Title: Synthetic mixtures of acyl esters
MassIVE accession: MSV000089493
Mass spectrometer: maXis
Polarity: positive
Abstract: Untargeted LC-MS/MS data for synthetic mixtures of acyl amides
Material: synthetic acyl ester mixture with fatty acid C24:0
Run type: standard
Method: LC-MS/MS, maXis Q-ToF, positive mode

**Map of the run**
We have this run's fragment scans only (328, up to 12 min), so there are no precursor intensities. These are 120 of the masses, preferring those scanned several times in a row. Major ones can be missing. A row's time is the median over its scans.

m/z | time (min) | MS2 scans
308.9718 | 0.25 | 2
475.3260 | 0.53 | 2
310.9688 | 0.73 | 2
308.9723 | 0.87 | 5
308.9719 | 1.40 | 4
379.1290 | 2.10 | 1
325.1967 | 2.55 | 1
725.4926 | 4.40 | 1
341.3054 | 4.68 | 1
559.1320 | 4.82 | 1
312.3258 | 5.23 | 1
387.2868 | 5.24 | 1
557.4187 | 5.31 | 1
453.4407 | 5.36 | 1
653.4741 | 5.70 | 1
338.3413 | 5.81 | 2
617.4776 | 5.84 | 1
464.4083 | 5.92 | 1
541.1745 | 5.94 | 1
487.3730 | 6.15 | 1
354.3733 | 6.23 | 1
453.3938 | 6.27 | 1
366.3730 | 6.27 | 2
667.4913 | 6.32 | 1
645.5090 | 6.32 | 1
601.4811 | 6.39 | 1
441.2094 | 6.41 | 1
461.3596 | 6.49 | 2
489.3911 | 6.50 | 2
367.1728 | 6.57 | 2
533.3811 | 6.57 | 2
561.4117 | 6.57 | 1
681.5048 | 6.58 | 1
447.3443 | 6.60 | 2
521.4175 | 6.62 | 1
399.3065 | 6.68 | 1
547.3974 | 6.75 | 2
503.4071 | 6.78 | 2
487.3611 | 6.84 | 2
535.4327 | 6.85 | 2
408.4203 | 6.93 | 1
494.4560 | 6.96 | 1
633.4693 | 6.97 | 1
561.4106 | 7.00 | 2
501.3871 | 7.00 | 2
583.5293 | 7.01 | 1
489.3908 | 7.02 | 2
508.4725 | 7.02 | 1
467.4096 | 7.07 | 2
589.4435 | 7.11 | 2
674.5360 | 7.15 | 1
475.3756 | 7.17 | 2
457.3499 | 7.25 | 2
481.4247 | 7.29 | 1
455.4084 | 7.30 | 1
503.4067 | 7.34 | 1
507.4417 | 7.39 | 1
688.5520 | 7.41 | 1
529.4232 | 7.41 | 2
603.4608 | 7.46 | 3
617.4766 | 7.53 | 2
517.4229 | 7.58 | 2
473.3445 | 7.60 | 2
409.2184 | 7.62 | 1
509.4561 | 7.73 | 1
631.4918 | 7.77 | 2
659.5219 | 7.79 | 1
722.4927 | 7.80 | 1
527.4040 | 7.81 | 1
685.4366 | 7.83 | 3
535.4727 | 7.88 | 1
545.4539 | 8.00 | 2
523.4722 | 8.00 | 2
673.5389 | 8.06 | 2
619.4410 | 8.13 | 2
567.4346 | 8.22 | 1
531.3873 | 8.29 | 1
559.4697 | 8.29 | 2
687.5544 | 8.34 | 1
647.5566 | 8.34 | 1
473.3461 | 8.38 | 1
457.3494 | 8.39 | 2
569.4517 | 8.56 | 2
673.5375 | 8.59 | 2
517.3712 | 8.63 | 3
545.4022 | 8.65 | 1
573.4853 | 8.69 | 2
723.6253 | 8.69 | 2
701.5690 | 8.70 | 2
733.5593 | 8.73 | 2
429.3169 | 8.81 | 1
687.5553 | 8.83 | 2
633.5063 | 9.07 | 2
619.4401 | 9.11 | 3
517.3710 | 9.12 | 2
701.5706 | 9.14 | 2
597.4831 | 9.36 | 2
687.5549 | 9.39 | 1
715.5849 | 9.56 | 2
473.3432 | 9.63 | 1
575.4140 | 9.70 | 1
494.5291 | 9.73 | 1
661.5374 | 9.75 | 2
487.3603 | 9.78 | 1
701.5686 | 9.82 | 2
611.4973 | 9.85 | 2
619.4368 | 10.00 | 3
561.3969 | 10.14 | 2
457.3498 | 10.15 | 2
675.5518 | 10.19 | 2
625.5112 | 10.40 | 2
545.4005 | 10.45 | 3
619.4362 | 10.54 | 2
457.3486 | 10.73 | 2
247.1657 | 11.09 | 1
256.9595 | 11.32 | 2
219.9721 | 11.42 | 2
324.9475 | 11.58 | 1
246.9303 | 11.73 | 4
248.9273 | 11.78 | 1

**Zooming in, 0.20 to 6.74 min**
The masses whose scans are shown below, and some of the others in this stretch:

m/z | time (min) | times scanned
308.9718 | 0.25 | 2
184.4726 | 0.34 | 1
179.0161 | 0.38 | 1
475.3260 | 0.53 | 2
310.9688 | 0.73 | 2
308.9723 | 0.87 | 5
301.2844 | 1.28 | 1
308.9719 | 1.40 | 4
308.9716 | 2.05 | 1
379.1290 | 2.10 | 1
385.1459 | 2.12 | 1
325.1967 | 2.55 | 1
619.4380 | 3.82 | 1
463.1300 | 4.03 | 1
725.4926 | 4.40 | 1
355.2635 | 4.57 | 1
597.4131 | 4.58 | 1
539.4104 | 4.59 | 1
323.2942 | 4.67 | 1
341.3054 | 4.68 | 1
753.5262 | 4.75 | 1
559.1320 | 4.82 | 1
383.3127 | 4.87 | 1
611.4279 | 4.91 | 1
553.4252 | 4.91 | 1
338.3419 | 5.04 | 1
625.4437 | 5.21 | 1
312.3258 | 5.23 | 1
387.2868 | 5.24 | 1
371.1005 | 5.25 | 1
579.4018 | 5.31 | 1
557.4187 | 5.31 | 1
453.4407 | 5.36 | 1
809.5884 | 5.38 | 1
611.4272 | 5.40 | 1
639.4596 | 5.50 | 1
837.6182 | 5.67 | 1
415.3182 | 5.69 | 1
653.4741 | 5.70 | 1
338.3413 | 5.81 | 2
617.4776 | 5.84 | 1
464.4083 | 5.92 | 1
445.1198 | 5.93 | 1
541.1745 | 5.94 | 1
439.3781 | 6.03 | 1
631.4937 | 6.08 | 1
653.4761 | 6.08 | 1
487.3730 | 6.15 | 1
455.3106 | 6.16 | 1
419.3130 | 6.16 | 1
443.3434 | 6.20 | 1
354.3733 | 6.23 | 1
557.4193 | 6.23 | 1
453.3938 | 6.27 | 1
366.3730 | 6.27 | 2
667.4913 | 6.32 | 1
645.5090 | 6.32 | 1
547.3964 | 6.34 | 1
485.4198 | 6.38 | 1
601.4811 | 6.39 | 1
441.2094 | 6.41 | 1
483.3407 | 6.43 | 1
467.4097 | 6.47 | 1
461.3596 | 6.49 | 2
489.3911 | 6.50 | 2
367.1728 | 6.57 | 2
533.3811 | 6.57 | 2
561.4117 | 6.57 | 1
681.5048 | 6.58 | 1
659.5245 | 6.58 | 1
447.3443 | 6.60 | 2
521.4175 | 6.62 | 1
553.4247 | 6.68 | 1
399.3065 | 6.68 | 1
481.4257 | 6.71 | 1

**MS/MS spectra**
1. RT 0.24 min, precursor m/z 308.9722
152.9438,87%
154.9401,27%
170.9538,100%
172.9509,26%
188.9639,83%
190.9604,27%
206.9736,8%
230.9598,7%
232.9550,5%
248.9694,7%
Likely inorganic or metal-containing ion.

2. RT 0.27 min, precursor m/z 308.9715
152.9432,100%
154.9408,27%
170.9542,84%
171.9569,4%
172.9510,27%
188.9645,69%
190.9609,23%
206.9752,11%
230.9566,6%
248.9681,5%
Likely inorganic or metal-containing ion.

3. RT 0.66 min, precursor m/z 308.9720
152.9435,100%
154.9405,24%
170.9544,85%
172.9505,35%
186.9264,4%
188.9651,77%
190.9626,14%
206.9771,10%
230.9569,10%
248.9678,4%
Likely inorganic or metal-containing ion.

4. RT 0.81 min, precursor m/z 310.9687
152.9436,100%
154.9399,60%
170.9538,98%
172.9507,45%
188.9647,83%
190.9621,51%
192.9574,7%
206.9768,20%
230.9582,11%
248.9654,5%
Likely inorganic or metal-containing ion.

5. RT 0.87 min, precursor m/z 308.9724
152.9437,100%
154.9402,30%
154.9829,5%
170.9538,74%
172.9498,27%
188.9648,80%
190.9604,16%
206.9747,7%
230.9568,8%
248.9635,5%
Likely inorganic or metal-containing ion.

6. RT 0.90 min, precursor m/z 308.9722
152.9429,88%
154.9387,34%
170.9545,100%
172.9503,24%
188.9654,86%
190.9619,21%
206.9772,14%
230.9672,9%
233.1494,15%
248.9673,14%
Likely inorganic or metal-containing ion.

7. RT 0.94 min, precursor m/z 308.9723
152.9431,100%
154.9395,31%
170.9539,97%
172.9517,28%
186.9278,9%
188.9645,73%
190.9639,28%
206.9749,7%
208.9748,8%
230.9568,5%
Likely inorganic or metal-containing ion.

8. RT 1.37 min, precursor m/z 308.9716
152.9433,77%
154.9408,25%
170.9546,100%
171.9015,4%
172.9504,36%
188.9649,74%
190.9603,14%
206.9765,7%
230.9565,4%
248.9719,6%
Likely inorganic or metal-containing ion.

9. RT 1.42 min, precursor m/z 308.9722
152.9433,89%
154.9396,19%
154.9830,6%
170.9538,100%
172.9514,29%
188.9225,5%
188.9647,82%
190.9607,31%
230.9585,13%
Likely inorganic or metal-containing ion.

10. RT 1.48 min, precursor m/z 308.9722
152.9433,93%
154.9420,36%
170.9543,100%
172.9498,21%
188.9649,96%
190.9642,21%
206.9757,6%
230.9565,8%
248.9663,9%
Likely inorganic or metal-containing ion.

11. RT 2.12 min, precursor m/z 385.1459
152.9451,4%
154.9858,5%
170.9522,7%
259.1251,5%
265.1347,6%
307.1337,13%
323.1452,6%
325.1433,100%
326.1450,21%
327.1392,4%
Formula candidates: C16H26N4O3PS+ 0.12. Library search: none.

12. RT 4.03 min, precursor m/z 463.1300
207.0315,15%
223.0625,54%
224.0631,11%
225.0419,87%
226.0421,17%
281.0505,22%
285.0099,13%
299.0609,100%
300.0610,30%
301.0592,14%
Formula: undetermined. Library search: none.

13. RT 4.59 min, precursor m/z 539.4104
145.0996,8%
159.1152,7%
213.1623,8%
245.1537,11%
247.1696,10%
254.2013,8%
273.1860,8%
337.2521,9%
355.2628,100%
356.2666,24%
Ion C35H55O4+, likely [M+H-2H2O]+ of C35H58O6; structure open.
Possible structures for C35H58O6 [M+H-2H2O]+ (probability):
- C=CCCCCCCCCC(=O)OC1CCC2(C)C(C1)CC(O)C1C2CC(O)C2(C)C(C(C)CCC(=O)O)CCC12: 0.49
- none of these: 0.51
Peak formulas, by exact mass:
- m/z 245.1537 C16H21O2+
- m/z 247.1696 C16H23O2+
- m/z 337.2521 C24H33O+
- m/z 355.2628 C24H35O2+ (loss of C11H20O2)

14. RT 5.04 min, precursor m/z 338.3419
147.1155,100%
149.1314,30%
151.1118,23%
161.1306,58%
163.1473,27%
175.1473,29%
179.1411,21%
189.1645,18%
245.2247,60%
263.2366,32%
Ion formula C22H44NO+; adduct and structure open. This scan alone may not settle the call. Much of the strong signal is not assigned to this ion.

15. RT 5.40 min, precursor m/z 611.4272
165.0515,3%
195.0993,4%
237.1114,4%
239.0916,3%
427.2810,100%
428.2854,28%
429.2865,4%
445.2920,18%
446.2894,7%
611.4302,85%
Best ion formula, uncertain: C36H60NaO6+. This ion alone may not settle the call.
Peak formulas, by exact mass:
- m/z 427.2810 C25H40NaO4+ (loss of C11H20O2)
- m/z 611.4302 C36H60NaO6+ (precursor)

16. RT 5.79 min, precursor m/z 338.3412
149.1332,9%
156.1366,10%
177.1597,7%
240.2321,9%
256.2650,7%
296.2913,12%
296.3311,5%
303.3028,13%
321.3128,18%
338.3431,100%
Ion formula C22H44NO+; adduct and structure open.

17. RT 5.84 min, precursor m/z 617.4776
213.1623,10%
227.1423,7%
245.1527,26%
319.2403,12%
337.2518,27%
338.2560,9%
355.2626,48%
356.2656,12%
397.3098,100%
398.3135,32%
Ion C38H65O6+, likely [M+H]+ of C38H64O6; structure open. Class: Steroids and steroid derivatives.
Possible structures for C38H64O6 [M+H]+ (probability):
- C=CCCCCCCCCC(=O)OC1CCC2(C)C(C1)CC(O)C1C2CC(O)C2(C)C(C(C)CCC(=O)OC(C)C)CCC12 (in silico): 0.11
- CCCCCCCCC=CCCCC(=O)OC1CCC2(C)C(C1)CC(O)C1C2CC(O)C2(C)C(C(C)CCC(=O)O)CCC12 (in silico): 0.06
- none of these: 0.83
Peak formulas, by exact mass:
- m/z 227.1423 C16H19O+
- m/z 245.1527 C16H21O2+
- m/z 319.2403 C24H31+
- m/z 337.2518 C24H33O+
- m/z 355.2626 C24H35O2+
- m/z 397.3098 C27H41O2+

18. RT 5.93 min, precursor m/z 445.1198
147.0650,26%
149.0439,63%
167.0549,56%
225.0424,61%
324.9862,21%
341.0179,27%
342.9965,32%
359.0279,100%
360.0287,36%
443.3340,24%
Likely siloxane background ion.

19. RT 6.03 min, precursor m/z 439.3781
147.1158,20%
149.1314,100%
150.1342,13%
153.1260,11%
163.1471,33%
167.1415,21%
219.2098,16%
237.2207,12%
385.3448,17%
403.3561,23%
Ion C27H51O4+, likely [M+H]+ of C27H50O4; structure open. Class: Fatty Acyls.
Possible structures for C27H50O4 [M+H]+ (probability):
- C=CCCCCCCCCCC(=O)OCCCCCCCCCCCCCCC(=O)O: 0.18
- 3-undec-10-enoyloxyhexadecanoic acid, C=CCCCCCCCCC(=O)OC(CCCCCCCCCCCCC)CC(=O)O: 0.04
- C=CCCCCCCCCCC(=O)OC(CCCCCCCCCCCC)CC(=O)O (in silico): 0.03
- none of these: 0.75
Peak formulas, by exact mass:
- m/z 147.1158 C11H15+
- m/z 149.1314 C11H17+
- m/z 163.1471 C12H19+
- m/z 219.2098 C16H27+
- m/z 237.2207 C16H29O+
- m/z 385.3448 C27H45O+ (loss of 3 H2O)
- m/z 403.3561 C27H47O2+ (loss of 2 H2O)

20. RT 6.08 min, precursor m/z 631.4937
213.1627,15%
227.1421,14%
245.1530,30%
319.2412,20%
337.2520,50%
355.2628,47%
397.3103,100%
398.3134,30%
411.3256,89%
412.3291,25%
Likely CCCCC=CCCCCCCCCC(=O)OC1CCC2(C)C(C1)CC(O)C1C2CC(O)C2(C)C(C(C)CCC(=O)O)CCC12 or a close isomer (C39H66O6, [M+H]+).
Peak formulas, by exact mass:
- m/z 213.1627 C16H21+
- m/z 227.1421 C16H19O+
- m/z 245.1530 C16H21O2+
- m/z 319.2412 C24H31+
- m/z 337.2520 C24H33O+
- m/z 355.2628 C24H35O2+
- m/z 397.3103 C27H41O2+
- m/z 411.3256 C28H43O2+

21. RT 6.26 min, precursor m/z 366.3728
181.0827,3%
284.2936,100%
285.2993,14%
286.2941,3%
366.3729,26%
Tentatively N-cyclohexyloctadecanamide, CCCCCCCCCCCCCCCCCC(=O)NC1CCCCC1 or a related isomer (C24H47NO, [M+H]+).
Peak formulas, by exact mass:
- m/z 284.2936 C18H38NO+ (loss of C6H10)
- m/z 366.3729 C24H48NO+ (precursor)

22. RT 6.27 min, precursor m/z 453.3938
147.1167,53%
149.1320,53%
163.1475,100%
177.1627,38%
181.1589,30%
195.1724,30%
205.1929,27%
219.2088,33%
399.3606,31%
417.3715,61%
Ion C28H53O4+, likely [M+H]+ of C28H52O4; structure open.
Possible structures for C28H52O4 [M+H]+ (probability):
- C=CCCCCCCCCCC(=O)OC(CCCCCCCCCCCCC)CC(=O)O (in silico): 0.06
- C=CCCCCCCCCCC(=O)OC(CCCCCCCCCCCCCC)C(=O)O (in silico): 0.04
- none of these: 0.90
Peak formulas, by exact mass:
- m/z 147.1167 C11H15+
- m/z 149.1320 C11H17+
- m/z 163.1475 C12H19+
- m/z 177.1627 C13H21+
- m/z 181.1589 C12H21O+
- m/z 399.3606 C28H47O+ (loss of 3 H2O)
- m/z 417.3715 C28H49O2+ (loss of 2 H2O)

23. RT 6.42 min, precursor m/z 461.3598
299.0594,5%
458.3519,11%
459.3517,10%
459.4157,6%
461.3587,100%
Best ion formula, uncertain: C27H50NaO4+. This scan alone may not settle the call.

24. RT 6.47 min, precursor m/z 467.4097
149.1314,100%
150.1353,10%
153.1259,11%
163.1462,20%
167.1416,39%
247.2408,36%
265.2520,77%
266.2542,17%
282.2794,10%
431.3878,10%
[M+H]+ of C29H54O4: 3-hydroxy undecanoic acid-C18:1, CCCCCCCCC=CCCCCCCCC(=O)OC(CCCCCCCC)CC(=O)O, or an isomer much like it.
Possible structures for C29H54O4 [M+H]+ (probability):
- 3-hydroxy undecanoic acid-C18:1, CCCCCCCCC=CCCCCCCCC(=O)OC(CCCCCCCC)CC(=O)O: 0.19
- 7-[(Z)-octadec-9-enoyl]oxyundecanoic acid, CCCCCCCCC=CCCCCCCCC(=O)OC(CCCC)CCCCCC(=O)O: 0.06
- CCCCCCCCC=CCCCCCCCC(=O)OC(CCCCCC)CCCC(=O)O (in silico): 0.03
- none of these: 0.72
Peak formulas, by exact mass:
- m/z 149.1314 C11H17+
- m/z 247.2408 C18H31+
- m/z 265.2520 C18H33O+
- m/z 431.3878 C29H51O2+ (loss of 2 H2O)

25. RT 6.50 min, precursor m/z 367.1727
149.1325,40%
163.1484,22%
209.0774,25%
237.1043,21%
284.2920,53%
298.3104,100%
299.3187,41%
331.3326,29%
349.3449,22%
Small ions: 163.1484 C12H19+, 149.1325 C11H17+. Formula: undetermined. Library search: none.

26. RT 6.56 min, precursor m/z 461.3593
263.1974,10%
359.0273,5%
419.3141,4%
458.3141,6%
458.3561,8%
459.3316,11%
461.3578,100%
Best ion formula, uncertain: C27H50NaO4+. This scan alone may not settle the call.

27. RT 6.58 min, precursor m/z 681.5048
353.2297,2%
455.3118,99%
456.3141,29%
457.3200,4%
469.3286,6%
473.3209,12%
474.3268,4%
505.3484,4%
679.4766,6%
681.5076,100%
Ion C41H70NaO6+, likely [M+Na]+ of C41H70O6; structure open. This ion alone may not settle the call.
Peak formulas, by exact mass:
- m/z 455.3118 C27H44NaO4+
- m/z 473.3209 C27H46NaO5+
- m/z 681.5076 C41H70NaO6+ (precursor)

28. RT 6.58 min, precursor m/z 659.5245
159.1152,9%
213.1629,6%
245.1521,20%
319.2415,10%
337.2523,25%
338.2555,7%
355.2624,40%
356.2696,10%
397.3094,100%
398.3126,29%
Appears at about the same time as scan 27, and the two masses fit one molecule, C41H70O6, as [M+Na]+ there and [M+H]+ here. That would make the ion C41H71O6+.
Peak formulas, by exact mass:
- m/z 213.1629 C16H21+
- m/z 245.1521 C16H21O2+
- m/z 319.2415 C24H31+
- m/z 337.2523 C24H33O+
- m/z 355.2624 C24H35O2+
- m/z 397.3094 C27H41O2+

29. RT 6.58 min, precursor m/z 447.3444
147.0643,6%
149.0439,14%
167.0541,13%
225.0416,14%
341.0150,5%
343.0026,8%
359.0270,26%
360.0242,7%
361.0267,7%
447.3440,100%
Likely siloxane background ion.

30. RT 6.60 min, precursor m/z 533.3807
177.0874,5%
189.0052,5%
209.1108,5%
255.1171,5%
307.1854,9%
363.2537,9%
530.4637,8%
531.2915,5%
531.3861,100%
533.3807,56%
Best ion formula, uncertain: C30H54NaO6+. This scan alone may not settle the call. Much of the strong signal is not assigned to this ion.

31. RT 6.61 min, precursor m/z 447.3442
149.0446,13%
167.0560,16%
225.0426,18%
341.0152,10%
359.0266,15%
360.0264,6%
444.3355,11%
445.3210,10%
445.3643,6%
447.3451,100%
Likely siloxane background ion.

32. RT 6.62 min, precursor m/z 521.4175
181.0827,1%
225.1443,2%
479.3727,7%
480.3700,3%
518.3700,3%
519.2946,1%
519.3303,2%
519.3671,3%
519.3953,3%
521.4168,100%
Best ion formula, uncertain: C30H58NaO5+. This ion alone may not settle the call.

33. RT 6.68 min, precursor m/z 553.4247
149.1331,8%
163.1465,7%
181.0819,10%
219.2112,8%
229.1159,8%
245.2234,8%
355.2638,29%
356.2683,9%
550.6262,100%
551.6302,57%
Best ion formula, uncertain: C36H57O4+. This scan alone may not settle the call. Much of the strong signal is not assigned to this ion.

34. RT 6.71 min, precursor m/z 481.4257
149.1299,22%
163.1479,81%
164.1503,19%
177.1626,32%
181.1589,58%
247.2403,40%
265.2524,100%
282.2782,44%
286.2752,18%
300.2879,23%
Tentatively C=CCCCCCCCCCC(=O)OC(CCCCCC)CCCCCCCCCCC(=O)O or a related isomer (C30H56O4, [M+H]+). Class: Fatty Acyls.
Possible structures for C30H56O4 [M+H]+ (probability):
- C=CCCCCCCCCCC(=O)OC(CCCCCC)CCCCCCCCCCC(=O)O: 0.07
- 7-[(Z)-octadec-9-enoyl]oxydodecanoic acid, CCCCCCCCC=CCCCCCCCC(=O)OC(CCCCC)CCCCCC(=O)O: 0.04
- none of these: 0.89
Peak formulas, by exact mass:
- m/z 163.1479 C12H19+
- m/z 177.1626 C13H21+
- m/z 181.1589 C12H21O+
- m/z 265.2524 C18H33O+

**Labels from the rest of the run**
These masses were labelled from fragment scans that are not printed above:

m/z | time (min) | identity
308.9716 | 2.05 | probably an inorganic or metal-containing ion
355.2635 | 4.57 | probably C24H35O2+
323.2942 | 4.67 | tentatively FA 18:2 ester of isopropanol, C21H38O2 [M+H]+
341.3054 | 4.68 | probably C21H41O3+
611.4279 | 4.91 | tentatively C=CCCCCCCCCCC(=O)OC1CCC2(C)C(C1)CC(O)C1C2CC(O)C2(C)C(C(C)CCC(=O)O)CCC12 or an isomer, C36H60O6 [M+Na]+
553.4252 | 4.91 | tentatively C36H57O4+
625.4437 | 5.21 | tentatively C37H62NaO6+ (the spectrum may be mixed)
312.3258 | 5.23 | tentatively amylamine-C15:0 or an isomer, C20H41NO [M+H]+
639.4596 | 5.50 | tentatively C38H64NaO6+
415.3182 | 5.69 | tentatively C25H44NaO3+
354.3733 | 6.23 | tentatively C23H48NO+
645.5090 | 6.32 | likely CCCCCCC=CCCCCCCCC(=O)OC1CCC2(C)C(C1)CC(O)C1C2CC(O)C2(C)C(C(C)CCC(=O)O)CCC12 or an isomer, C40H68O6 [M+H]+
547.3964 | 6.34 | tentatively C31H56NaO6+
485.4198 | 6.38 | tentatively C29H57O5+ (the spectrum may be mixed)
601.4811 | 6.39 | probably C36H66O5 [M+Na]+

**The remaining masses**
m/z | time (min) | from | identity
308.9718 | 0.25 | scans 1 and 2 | probably an inorganic or metal-containing ion
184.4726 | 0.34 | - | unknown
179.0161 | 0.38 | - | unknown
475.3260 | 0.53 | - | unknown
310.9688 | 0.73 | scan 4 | probably an inorganic or metal-containing ion
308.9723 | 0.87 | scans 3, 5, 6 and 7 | probably an inorganic or metal-containing ion
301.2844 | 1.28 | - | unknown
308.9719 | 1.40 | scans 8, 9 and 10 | probably an inorganic or metal-containing ion
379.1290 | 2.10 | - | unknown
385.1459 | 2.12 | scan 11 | unknown
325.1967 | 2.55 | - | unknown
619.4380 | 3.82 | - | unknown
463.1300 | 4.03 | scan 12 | unknown
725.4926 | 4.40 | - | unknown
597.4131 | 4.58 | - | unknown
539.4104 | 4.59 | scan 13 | probably C35H58O6 [M+H-2H2O]+
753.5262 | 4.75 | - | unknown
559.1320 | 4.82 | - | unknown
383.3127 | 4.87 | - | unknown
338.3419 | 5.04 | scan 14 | probably C22H44NO+ (the spectrum may be mixed)
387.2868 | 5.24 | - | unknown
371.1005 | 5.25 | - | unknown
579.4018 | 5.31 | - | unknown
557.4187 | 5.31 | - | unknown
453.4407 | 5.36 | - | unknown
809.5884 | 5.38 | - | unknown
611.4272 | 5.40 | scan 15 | tentatively C36H60NaO6+
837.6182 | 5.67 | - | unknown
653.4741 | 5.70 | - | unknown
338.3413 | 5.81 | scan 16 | probably C22H44NO+
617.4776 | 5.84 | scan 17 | probably C38H64O6 [M+H]+
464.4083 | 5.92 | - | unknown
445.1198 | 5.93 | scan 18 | probably a siloxane background ion
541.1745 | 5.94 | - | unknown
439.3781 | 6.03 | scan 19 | probably C27H50O4 [M+H]+
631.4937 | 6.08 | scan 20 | likely CCCCC=CCCCCCCCCC(=O)OC1CCC2(C)C(C1)CC(O)C1C2CC(O)C2(C)C(C(C)CCC(=O)O)CCC12 or an isomer, C39H66O6 [M+H]+
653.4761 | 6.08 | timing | probably [M+Na]+ of the molecule that gives 631.4937 (C39H66O6)
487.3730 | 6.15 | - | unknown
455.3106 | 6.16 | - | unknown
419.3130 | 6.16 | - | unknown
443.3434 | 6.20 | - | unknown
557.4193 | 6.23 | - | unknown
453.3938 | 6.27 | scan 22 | probably C28H52O4 [M+H]+
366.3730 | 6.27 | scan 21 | tentatively N-cyclohexyloctadecanamide or an isomer, C24H47NO [M+H]+, usually a lab contaminant
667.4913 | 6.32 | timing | probably [M+Na]+ of the molecule that gives 645.5090 (C40H68O6)
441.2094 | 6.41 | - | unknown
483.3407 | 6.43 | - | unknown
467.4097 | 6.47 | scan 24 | 3-hydroxy undecanoic acid-C18:1 or an isomer, C29H54O4 [M+H]+
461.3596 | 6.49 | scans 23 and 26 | tentatively C27H50NaO4+
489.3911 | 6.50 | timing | probably [M+Na]+ of the molecule that gives 467.4097 (3-hydroxy undecanoic acid-C18:1 or an isomer)
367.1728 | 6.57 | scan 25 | unknown
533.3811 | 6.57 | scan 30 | tentatively C30H54NaO6+ (the spectrum may be mixed)
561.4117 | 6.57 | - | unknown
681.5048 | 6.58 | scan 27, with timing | probably [M+Na]+ of the molecule that gives 659.5245 (C41H70O6)
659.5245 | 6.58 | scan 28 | probably C41H70O6 [M+H]+
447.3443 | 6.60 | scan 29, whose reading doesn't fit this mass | unknown
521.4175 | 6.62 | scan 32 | tentatively C30H58NaO5+
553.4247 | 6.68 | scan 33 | tentatively C36H57O4+ (the spectrum may be mixed)
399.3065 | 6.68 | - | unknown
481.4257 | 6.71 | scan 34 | tentatively C=CCCCCCCCCCC(=O)OC(CCCCCC)CCCCCCCCCCC(=O)O or an isomer, C30H56O4 [M+H]+

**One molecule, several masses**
- At 6.08 min, 2 masses probably come from one molecule, likely CCCCC=CCCCCCCCCC(=O)OC1CCC2(C)C(C1)CC(O)C1C2CC(O)C2(C)C(C(C)CCC(=O)O)CCC12 or an isomer (C39H66O6): 631.4937 [M+H]+ and 653.4761 [M+Na]+.
- At 6.32 min, 2 masses probably come from one molecule, likely CCCCCCC=CCCCCCCCC(=O)OC1CCC2(C)C(C1)CC(O)C1C2CC(O)C2(C)C(C(C)CCC(=O)O)CCC12 or an isomer (C40H68O6): 645.5090 [M+H]+ and 667.4913 [M+Na]+.
- At 6.47 min, 2 masses probably come from one molecule, 3-hydroxy undecanoic acid-C18:1 or an isomer (C29H54O4): 467.4097 [M+H]+ and 489.3911 [M+Na]+.
- At 6.58 min, 2 masses probably come from one molecule, C41H70O6: 659.5245 [M+H]+ and 681.5048 [M+Na]+.